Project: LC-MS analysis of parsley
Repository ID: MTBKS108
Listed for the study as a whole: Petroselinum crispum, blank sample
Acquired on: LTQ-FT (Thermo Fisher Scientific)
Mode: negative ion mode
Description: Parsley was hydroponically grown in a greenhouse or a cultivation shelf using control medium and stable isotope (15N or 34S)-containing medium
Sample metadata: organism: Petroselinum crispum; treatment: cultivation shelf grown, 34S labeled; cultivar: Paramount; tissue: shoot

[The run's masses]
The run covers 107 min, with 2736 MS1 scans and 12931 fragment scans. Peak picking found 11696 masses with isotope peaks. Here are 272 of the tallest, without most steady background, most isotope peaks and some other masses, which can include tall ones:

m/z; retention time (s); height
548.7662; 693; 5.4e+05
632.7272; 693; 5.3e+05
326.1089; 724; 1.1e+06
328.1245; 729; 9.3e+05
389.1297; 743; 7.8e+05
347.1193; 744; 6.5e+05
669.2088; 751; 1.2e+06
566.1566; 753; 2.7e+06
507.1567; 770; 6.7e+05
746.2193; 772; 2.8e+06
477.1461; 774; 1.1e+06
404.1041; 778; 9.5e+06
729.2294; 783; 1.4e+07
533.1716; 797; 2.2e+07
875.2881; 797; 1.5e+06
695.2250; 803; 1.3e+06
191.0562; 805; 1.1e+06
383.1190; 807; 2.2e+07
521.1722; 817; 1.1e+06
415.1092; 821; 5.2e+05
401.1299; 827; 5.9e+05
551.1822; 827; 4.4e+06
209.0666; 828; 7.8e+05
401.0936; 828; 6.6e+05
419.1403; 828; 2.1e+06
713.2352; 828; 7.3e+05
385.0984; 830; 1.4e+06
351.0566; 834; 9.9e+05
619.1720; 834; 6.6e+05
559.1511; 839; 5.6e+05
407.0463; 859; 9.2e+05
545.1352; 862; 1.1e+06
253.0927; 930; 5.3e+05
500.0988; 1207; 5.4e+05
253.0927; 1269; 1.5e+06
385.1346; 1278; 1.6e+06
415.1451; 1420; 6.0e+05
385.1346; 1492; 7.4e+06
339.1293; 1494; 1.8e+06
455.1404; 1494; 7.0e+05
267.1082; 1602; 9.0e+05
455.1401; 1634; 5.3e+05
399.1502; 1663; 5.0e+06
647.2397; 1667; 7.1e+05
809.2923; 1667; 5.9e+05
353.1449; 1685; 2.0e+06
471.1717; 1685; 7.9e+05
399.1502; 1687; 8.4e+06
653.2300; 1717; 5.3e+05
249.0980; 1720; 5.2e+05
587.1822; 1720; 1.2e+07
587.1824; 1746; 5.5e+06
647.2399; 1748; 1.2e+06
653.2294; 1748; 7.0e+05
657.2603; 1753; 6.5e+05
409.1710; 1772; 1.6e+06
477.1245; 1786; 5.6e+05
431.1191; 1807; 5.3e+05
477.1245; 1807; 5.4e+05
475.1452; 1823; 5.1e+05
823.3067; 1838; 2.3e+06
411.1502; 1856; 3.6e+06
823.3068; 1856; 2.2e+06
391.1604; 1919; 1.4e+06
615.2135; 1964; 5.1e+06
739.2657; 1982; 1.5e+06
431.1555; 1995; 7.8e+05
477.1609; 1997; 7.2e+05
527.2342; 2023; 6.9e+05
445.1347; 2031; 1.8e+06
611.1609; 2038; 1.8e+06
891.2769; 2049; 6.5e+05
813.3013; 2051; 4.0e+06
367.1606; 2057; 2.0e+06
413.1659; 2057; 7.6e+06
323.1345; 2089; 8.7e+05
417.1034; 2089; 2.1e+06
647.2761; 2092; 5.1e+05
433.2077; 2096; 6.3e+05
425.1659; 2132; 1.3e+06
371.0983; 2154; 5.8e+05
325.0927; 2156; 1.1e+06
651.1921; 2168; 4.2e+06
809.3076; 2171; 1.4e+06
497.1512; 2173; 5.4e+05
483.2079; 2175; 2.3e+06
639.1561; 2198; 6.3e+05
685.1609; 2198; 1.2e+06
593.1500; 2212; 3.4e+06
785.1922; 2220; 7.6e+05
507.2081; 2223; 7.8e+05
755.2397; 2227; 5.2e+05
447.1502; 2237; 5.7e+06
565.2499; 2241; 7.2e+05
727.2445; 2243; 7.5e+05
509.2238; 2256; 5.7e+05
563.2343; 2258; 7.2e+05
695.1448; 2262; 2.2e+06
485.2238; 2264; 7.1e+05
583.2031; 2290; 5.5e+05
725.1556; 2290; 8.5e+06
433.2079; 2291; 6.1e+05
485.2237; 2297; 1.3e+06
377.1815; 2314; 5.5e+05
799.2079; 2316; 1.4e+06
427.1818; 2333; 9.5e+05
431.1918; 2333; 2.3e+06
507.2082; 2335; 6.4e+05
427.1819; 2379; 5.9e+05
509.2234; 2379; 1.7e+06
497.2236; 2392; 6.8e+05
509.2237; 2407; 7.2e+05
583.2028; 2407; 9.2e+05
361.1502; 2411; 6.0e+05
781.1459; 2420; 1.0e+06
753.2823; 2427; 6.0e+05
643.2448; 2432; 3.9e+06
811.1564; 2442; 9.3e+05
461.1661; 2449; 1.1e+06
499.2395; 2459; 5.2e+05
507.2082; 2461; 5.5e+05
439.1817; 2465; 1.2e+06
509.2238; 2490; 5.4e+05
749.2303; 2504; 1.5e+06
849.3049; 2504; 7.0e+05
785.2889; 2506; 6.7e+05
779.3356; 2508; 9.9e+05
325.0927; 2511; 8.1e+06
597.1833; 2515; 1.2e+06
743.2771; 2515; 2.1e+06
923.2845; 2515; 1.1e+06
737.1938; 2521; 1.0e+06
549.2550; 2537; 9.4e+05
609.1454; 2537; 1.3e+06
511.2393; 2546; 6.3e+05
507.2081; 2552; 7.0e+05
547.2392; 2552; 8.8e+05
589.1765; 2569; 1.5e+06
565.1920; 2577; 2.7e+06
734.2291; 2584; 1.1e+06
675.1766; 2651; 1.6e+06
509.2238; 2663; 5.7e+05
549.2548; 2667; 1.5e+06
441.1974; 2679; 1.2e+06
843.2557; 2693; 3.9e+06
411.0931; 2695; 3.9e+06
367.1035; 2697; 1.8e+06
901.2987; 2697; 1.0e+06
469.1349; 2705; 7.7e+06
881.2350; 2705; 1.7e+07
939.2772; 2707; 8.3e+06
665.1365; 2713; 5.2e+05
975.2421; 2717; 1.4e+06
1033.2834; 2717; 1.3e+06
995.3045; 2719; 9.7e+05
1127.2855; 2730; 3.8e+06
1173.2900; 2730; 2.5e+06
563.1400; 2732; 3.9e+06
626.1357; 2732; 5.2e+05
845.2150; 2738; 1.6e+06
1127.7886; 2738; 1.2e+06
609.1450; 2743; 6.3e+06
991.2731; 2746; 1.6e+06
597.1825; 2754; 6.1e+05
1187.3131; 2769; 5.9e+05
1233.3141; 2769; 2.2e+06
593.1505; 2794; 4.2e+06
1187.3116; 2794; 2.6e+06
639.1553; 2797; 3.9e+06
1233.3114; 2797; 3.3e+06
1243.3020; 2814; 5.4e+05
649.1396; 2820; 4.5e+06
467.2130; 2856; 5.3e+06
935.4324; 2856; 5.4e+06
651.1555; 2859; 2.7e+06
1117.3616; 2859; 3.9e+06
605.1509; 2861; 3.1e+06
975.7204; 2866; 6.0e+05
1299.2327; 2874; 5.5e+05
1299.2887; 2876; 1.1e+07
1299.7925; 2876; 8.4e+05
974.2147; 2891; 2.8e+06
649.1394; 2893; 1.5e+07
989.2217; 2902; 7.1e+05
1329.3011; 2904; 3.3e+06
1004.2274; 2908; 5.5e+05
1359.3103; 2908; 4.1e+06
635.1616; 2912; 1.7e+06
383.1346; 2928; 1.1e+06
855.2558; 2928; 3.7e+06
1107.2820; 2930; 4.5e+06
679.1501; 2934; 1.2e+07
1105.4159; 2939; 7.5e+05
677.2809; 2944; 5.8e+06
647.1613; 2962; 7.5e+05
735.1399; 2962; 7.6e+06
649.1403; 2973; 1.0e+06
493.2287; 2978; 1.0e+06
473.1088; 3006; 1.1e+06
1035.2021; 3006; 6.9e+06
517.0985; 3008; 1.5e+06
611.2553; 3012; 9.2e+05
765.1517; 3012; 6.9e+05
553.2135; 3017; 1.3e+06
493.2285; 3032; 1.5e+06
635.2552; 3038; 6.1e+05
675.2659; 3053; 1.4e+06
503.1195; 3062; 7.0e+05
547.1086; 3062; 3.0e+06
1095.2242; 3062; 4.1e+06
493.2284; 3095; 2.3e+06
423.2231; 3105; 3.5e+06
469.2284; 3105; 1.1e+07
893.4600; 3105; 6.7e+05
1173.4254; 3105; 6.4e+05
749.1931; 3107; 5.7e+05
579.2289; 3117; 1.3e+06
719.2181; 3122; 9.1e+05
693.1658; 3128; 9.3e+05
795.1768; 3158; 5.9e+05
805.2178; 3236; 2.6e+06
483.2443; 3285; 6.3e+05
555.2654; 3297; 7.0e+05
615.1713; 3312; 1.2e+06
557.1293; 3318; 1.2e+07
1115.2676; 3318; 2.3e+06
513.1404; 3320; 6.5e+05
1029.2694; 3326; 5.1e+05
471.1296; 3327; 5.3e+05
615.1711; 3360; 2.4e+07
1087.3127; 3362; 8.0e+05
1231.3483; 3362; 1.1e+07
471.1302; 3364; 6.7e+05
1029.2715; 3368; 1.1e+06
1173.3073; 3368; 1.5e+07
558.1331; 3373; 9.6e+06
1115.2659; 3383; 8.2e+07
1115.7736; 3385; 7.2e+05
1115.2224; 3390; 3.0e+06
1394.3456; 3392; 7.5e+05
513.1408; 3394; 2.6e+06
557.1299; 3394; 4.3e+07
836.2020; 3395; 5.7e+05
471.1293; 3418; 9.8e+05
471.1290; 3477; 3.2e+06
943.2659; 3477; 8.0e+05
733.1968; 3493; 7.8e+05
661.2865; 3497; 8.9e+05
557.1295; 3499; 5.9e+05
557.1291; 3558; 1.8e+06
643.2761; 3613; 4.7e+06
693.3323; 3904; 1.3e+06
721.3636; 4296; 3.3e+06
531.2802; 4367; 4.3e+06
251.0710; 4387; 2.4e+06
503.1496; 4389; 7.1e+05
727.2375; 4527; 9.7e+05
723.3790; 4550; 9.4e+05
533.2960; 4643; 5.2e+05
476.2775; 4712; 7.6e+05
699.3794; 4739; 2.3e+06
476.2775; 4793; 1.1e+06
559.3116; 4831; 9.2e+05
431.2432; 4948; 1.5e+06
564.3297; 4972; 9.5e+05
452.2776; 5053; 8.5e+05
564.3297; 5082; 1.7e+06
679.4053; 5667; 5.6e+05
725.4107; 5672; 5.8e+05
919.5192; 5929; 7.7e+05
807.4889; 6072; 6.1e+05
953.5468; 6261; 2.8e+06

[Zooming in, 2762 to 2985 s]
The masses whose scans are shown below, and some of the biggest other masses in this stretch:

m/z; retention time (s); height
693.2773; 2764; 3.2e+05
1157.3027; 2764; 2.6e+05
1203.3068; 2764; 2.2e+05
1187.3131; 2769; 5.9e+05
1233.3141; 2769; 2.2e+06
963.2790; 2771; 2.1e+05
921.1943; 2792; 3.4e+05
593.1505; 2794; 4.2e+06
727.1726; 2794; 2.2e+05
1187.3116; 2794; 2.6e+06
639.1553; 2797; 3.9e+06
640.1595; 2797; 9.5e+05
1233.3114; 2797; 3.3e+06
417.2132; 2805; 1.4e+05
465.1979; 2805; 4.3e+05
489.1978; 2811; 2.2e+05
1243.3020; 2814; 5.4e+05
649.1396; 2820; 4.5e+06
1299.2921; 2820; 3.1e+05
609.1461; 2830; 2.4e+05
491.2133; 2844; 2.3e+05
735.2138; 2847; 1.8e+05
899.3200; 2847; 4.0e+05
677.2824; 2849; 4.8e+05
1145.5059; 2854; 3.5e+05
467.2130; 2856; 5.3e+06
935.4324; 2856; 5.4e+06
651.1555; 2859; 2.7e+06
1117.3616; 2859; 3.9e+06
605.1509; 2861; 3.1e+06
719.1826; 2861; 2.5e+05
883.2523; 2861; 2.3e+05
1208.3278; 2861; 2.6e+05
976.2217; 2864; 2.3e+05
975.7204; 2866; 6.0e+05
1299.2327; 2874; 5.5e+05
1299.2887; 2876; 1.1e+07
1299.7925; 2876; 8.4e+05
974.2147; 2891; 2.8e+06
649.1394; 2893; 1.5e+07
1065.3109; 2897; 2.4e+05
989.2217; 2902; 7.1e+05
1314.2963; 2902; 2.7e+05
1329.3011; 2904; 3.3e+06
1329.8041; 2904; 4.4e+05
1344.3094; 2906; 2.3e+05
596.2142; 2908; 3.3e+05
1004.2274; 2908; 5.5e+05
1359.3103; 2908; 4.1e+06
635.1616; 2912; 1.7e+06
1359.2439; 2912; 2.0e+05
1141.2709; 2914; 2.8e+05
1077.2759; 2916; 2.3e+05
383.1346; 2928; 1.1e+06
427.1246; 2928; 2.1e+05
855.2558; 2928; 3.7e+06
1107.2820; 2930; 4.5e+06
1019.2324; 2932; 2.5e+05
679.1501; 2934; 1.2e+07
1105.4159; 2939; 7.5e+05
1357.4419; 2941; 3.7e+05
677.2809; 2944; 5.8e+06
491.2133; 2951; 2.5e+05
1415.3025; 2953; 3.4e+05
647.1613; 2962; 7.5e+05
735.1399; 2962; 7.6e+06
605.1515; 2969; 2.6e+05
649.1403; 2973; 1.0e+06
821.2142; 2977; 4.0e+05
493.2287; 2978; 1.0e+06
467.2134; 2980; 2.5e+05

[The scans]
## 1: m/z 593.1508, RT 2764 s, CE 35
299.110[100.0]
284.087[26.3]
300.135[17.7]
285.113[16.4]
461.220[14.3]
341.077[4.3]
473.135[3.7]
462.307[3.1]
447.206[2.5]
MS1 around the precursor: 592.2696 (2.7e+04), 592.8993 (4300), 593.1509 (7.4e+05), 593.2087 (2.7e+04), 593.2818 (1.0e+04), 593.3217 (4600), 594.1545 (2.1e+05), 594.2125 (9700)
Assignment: Best ion formula, uncertain: C27H29O15-. A better scan would help confirm this.

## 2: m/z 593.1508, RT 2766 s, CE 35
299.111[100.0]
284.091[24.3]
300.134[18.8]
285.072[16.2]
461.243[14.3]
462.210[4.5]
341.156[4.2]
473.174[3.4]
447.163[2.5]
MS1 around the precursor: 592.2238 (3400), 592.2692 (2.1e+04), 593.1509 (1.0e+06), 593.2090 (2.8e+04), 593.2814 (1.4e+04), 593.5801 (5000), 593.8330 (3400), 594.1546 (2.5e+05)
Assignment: Best ion formula, uncertain: C27H29O15-. A better scan would help confirm this.

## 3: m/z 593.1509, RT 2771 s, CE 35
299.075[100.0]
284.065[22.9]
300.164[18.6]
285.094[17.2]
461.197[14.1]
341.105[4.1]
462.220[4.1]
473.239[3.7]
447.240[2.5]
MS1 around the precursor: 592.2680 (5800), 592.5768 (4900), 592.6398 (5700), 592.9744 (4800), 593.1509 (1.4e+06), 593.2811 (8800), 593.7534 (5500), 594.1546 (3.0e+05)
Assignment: Best ion formula, uncertain: C27H29O15-. A better scan would help confirm this.

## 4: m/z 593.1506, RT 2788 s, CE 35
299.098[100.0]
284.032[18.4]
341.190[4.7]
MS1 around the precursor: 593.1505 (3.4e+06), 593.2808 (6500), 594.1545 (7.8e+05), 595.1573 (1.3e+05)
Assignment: Ion formula C27H29O15-; adduct and structure open. Confidence 0.93.
Assigned peaks:
- 299.098 = C10H19O10-
- 284.032 = C15H8O6-•

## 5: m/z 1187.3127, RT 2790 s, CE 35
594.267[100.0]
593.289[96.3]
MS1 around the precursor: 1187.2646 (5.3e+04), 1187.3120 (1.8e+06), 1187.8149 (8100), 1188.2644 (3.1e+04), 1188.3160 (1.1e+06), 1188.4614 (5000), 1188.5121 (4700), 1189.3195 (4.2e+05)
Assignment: Best ion formula, uncertain: C54H59O30-. Another ion of the same compound would help confirm this. Much of the strong signal is not assigned to this ion.

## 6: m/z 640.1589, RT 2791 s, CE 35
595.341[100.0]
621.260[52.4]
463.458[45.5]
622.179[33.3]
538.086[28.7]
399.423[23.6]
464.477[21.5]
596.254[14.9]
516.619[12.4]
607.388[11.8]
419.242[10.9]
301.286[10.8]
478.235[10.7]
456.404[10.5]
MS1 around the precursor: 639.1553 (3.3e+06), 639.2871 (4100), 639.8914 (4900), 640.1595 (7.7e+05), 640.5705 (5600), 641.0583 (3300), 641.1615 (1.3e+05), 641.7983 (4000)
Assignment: Best ion formula, uncertain: C28H31O17-. What was isolated is the M+1 isotope of that ion.

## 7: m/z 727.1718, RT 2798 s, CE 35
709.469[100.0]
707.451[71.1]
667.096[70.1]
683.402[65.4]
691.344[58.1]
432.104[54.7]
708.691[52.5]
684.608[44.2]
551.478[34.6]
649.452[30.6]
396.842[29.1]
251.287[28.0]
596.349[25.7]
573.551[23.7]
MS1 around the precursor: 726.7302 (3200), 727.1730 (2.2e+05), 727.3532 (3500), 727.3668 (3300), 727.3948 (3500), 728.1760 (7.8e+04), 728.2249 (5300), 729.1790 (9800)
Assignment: Best ion formula, uncertain: C31H35O20-. Much of the strong signal is not assigned to this ion.

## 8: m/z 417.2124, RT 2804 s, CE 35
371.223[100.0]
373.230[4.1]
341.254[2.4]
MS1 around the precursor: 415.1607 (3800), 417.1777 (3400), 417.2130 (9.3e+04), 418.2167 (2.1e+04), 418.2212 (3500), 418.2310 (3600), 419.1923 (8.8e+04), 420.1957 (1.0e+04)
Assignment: Ranked ion formulas (unconfirmed): C25H29N4S-, score 0.09.

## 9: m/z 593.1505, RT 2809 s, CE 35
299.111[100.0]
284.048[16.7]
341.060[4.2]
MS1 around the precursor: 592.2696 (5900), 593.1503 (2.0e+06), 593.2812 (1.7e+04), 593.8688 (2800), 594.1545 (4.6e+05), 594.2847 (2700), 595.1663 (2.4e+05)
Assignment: Best ion formula, uncertain: C27H29O15-. A better scan would help confirm this.

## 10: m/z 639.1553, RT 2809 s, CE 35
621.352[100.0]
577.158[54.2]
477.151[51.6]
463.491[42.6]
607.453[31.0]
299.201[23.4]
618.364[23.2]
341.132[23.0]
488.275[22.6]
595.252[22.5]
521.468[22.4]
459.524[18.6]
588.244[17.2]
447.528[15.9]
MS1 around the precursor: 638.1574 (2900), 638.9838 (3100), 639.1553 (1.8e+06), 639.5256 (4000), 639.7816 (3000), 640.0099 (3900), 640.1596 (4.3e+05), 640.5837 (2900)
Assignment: Best ion formula, uncertain: C28H31O17-. Much of the strong signal is not assigned to this ion.

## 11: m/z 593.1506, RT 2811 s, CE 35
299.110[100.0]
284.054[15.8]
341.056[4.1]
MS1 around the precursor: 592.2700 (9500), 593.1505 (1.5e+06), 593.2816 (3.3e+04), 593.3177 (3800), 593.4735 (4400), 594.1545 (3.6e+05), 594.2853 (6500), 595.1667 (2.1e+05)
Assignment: Best ion formula, uncertain: C27H29O15-. A better scan would help confirm this.

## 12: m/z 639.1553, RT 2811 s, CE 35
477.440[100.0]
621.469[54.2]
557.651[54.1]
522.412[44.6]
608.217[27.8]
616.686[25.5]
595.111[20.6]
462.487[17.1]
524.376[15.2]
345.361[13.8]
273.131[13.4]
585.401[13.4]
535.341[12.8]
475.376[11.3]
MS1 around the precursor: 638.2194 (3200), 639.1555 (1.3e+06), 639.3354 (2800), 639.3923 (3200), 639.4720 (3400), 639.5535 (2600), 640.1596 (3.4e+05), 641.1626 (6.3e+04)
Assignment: Best ion formula, uncertain: C28H31O17-. Much of the strong signal is not assigned to this ion.

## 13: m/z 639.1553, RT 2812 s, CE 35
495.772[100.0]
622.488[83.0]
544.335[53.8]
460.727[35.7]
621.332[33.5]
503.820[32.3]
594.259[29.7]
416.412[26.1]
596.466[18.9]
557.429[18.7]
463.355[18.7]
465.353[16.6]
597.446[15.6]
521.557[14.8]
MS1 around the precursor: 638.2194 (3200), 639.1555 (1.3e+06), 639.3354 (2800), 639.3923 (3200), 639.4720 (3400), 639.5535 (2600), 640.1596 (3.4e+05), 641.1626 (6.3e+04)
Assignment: Best ion formula, uncertain: C28H31O17-. Much of the strong signal is not assigned to this ion.

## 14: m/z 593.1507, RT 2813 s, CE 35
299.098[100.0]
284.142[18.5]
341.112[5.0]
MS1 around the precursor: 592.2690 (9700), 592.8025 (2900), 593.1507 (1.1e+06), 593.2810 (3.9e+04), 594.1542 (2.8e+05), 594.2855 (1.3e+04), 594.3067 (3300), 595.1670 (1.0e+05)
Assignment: Ion formula C27H29O15-; adduct and structure open. Confidence 0.91.
Assigned peaks:
- 299.098 = C10H19O10-
- 284.142 = C18H20O3-•

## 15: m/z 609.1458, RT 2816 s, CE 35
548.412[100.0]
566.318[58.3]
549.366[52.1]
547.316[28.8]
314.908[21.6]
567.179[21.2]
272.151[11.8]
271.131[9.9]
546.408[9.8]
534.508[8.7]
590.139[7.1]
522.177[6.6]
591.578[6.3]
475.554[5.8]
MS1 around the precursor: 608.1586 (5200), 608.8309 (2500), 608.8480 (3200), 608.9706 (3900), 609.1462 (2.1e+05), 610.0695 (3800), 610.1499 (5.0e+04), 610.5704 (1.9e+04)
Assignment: Best ion formula, uncertain: C27H29O16-. Much of the strong signal is not assigned to this ion.

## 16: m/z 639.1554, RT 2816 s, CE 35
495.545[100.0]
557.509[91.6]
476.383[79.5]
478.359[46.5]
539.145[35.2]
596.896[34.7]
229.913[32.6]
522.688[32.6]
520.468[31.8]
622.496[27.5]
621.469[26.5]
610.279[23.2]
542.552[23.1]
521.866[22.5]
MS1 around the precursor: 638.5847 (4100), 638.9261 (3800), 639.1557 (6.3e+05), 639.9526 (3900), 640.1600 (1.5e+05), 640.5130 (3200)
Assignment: Best ion formula, uncertain: C28H31O17-. Much of the strong signal is not assigned to this ion.

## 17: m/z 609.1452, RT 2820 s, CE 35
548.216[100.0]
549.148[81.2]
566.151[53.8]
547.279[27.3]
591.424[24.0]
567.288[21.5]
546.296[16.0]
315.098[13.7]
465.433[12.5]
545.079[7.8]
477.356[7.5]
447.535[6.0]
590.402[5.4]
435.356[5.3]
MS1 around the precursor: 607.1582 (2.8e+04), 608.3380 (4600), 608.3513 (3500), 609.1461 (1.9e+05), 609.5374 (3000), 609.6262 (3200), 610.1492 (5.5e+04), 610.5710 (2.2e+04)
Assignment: Best ion formula, uncertain: C27H29O16-. Much of the strong signal is not assigned to this ion.

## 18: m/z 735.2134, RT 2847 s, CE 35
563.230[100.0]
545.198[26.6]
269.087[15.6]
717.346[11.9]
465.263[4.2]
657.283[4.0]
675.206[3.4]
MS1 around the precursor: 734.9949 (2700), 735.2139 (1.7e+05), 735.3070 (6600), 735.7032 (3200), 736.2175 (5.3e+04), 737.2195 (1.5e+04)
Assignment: Ranked ion formulas (unconfirmed): C26H45N2O18P2-, score 0.18.

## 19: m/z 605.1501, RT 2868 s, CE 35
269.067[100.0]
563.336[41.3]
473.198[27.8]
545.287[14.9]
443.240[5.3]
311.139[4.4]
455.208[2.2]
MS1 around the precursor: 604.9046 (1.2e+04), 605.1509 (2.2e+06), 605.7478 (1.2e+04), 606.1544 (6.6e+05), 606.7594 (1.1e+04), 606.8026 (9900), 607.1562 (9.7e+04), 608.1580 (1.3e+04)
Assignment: Ion formula C28H29O15-; adduct and structure open. Confidence 0.96.
Possible structures for C28H32O16 [M-H-H2O]- (probability):
- 0.13 isorhamnetin-3-O-rutinoside, COc1cc(-c2oc3cc(O)cc(O)c3c(=O)c2OC2OC(COC3OC(C)C(O)C(O)C3O)C(O)C(O)C2O)ccc1O
- 0.87 not listed
Assigned peaks:
- 269.067 = C12H13O7-

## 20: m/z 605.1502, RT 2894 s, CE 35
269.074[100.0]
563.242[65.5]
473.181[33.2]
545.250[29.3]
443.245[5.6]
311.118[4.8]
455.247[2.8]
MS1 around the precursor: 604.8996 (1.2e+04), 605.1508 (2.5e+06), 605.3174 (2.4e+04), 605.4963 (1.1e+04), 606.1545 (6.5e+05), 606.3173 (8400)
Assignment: Best ion formula, uncertain: C28H29O15-. A better scan would help confirm this. Much of the strong signal is not assigned to this ion.

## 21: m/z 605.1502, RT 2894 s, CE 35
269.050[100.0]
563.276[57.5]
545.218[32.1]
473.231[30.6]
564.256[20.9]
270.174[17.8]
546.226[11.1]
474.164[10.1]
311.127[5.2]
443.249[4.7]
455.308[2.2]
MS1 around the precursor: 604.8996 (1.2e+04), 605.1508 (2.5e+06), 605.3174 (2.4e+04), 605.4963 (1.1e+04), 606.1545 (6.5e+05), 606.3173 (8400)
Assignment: Best ion formula, uncertain: C28H29O15-. A better scan would help confirm this. Much of the strong signal is not assigned to this ion.

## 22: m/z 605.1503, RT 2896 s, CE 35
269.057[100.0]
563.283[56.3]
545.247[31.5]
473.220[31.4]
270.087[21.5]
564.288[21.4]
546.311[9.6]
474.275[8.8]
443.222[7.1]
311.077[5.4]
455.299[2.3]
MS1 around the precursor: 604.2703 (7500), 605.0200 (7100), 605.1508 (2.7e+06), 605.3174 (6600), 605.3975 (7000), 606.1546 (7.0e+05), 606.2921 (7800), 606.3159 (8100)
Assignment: Best ion formula, uncertain: C28H29O15-. A better scan would help confirm this. Much of the strong signal is not assigned to this ion.

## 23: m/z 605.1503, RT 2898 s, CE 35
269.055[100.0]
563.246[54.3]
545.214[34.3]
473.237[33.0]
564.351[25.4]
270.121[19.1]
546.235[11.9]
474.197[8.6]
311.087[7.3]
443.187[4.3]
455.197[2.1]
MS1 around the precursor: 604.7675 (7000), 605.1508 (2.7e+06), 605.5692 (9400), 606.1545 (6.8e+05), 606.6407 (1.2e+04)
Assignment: Best ion formula, uncertain: C28H29O15-. A better scan would help confirm this. Much of the strong signal is not assigned to this ion.

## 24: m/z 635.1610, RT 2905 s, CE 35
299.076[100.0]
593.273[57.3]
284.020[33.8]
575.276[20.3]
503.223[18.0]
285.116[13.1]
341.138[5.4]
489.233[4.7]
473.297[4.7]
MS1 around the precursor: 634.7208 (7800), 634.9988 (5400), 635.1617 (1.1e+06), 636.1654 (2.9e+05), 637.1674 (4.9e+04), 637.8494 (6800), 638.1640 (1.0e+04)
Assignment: Ion formula C29H31O16-; adduct and structure open. A better scan would help confirm this. Much of the strong signal is not assigned to this ion.

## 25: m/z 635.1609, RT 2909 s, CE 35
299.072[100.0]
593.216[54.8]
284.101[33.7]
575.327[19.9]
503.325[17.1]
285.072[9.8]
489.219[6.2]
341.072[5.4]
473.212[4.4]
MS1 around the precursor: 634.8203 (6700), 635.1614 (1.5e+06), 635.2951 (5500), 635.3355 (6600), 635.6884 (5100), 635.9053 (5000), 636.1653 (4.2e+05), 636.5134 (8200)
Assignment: Best ion formula, uncertain: C29H31O16-. A better scan would help confirm this. Much of the strong signal is not assigned to this ion.

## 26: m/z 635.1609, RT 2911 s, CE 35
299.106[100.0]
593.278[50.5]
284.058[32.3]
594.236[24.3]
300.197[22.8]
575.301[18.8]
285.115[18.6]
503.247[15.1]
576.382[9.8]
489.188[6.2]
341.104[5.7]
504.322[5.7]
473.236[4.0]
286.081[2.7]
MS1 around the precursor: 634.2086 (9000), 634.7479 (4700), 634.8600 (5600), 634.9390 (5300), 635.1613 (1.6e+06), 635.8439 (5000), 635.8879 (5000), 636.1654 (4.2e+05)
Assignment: Ion formula C29H31O16-; adduct and structure open. A better scan would help confirm this.

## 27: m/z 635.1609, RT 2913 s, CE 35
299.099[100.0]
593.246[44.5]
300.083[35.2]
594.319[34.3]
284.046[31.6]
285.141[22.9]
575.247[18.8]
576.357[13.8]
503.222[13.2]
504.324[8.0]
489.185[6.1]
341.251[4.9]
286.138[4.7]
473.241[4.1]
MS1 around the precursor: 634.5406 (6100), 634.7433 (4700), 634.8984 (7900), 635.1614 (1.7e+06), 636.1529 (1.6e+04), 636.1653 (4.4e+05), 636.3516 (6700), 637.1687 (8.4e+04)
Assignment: Ion formula C29H31O16-; adduct and structure open. A better scan would help confirm this.

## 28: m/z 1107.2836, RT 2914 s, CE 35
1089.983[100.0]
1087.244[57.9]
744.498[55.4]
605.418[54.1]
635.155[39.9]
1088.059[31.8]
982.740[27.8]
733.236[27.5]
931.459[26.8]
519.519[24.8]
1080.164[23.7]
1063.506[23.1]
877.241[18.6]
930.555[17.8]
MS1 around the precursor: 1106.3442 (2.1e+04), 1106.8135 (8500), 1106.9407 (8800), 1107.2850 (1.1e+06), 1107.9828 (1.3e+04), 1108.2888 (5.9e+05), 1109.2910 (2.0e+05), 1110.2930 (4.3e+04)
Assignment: Best ion formula, uncertain: C49H55O29-. Much of the strong signal is not assigned to this ion.

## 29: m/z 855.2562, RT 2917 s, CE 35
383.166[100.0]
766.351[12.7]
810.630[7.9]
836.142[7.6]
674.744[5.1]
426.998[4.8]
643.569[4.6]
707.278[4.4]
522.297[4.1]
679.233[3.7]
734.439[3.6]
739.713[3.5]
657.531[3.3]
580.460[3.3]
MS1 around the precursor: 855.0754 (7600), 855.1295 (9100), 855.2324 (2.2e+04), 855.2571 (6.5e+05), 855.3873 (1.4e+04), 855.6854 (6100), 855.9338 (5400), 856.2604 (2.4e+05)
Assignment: Best ion formula, uncertain: C38H47O22-. Confidence 0.57.
Assigned peaks:
- 383.166 = C26H23O3-

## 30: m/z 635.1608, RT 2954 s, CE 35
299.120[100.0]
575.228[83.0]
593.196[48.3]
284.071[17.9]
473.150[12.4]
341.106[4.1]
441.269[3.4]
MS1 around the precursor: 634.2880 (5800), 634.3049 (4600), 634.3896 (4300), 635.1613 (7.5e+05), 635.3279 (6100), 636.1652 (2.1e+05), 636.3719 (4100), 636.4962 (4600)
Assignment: Ion formula C29H31O16-; adduct and structure open. A better scan would help confirm this. Much of the strong signal is not assigned to this ion.

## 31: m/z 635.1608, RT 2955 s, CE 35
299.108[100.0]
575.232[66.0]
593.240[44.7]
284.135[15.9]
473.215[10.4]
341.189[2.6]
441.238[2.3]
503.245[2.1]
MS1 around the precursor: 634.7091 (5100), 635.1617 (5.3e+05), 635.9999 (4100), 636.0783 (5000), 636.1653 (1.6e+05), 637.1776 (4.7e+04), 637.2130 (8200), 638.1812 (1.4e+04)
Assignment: Ion formula C29H31O16-; adduct and structure open. A better scan would help confirm this. Much of the strong signal is not assigned to this ion.

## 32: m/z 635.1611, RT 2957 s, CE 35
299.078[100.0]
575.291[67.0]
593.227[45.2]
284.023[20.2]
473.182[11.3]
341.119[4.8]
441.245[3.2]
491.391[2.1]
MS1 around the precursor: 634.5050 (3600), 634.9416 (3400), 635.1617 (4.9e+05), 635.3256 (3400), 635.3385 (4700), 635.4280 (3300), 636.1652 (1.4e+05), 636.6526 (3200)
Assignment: Ion formula C29H31O16-; adduct and structure open. Much of the strong signal is not assigned to this ion.

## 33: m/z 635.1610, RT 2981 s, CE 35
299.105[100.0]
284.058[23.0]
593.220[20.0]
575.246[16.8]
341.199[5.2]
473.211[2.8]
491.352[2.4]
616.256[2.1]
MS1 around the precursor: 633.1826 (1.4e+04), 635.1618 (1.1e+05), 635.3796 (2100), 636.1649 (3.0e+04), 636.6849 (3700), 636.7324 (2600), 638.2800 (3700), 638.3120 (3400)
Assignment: Best ion formula, uncertain: C29H31O16-. Another ion of the same compound would help confirm this.

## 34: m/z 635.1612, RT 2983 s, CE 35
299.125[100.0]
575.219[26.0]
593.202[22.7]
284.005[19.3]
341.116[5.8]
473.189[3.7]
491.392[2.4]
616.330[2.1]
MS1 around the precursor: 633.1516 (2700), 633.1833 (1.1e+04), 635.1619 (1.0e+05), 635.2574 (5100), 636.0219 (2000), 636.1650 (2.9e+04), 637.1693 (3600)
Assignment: Best ion formula, uncertain: C29H31O16-. Another ion of the same compound would help confirm this. Much of the strong signal is not assigned to this ion.

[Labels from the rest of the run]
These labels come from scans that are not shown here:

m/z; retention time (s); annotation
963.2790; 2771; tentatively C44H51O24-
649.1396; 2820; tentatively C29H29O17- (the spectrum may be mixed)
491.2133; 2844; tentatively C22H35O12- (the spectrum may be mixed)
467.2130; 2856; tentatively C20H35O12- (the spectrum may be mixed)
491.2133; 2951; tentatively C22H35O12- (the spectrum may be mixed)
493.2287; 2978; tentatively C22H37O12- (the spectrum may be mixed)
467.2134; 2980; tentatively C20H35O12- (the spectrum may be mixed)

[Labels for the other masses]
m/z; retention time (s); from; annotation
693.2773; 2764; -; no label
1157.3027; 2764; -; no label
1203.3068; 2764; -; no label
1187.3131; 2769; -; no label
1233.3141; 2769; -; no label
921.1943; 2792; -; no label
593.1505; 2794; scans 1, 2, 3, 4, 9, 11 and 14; tentatively C27H29O15-
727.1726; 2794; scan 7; tentatively C31H35O20- (the spectrum may be mixed)
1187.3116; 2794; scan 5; tentatively C54H59O30- (the spectrum may be mixed)
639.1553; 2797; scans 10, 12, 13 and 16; tentatively C28H31O17- (the spectrum may be mixed)
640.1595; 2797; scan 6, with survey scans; probably an isotope peak of 639.1553
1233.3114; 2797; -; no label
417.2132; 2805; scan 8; no label
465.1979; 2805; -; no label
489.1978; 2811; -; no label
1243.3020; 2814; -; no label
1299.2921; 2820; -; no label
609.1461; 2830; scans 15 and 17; tentatively C27H29O16- (the spectrum may be mixed)
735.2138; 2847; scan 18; no label
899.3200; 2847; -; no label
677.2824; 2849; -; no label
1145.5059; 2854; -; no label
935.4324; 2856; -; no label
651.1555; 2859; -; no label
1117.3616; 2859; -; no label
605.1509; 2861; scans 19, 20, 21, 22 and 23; C28H29O15-
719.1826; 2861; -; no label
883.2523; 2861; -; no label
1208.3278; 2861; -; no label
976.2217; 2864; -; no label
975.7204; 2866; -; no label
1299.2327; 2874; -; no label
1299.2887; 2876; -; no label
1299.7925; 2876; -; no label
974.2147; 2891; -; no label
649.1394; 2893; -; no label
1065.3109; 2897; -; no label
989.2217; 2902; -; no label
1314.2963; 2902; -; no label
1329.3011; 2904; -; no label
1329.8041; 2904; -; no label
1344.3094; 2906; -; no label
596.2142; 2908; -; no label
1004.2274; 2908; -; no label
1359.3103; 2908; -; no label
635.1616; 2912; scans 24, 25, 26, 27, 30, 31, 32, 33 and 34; probably C29H31O16- (the spectrum may be mixed)
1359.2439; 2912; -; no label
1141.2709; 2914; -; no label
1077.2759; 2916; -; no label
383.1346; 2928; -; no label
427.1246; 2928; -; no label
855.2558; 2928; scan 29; tentatively C38H47O22-
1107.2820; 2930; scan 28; tentatively C49H55O29- (the spectrum may be mixed)
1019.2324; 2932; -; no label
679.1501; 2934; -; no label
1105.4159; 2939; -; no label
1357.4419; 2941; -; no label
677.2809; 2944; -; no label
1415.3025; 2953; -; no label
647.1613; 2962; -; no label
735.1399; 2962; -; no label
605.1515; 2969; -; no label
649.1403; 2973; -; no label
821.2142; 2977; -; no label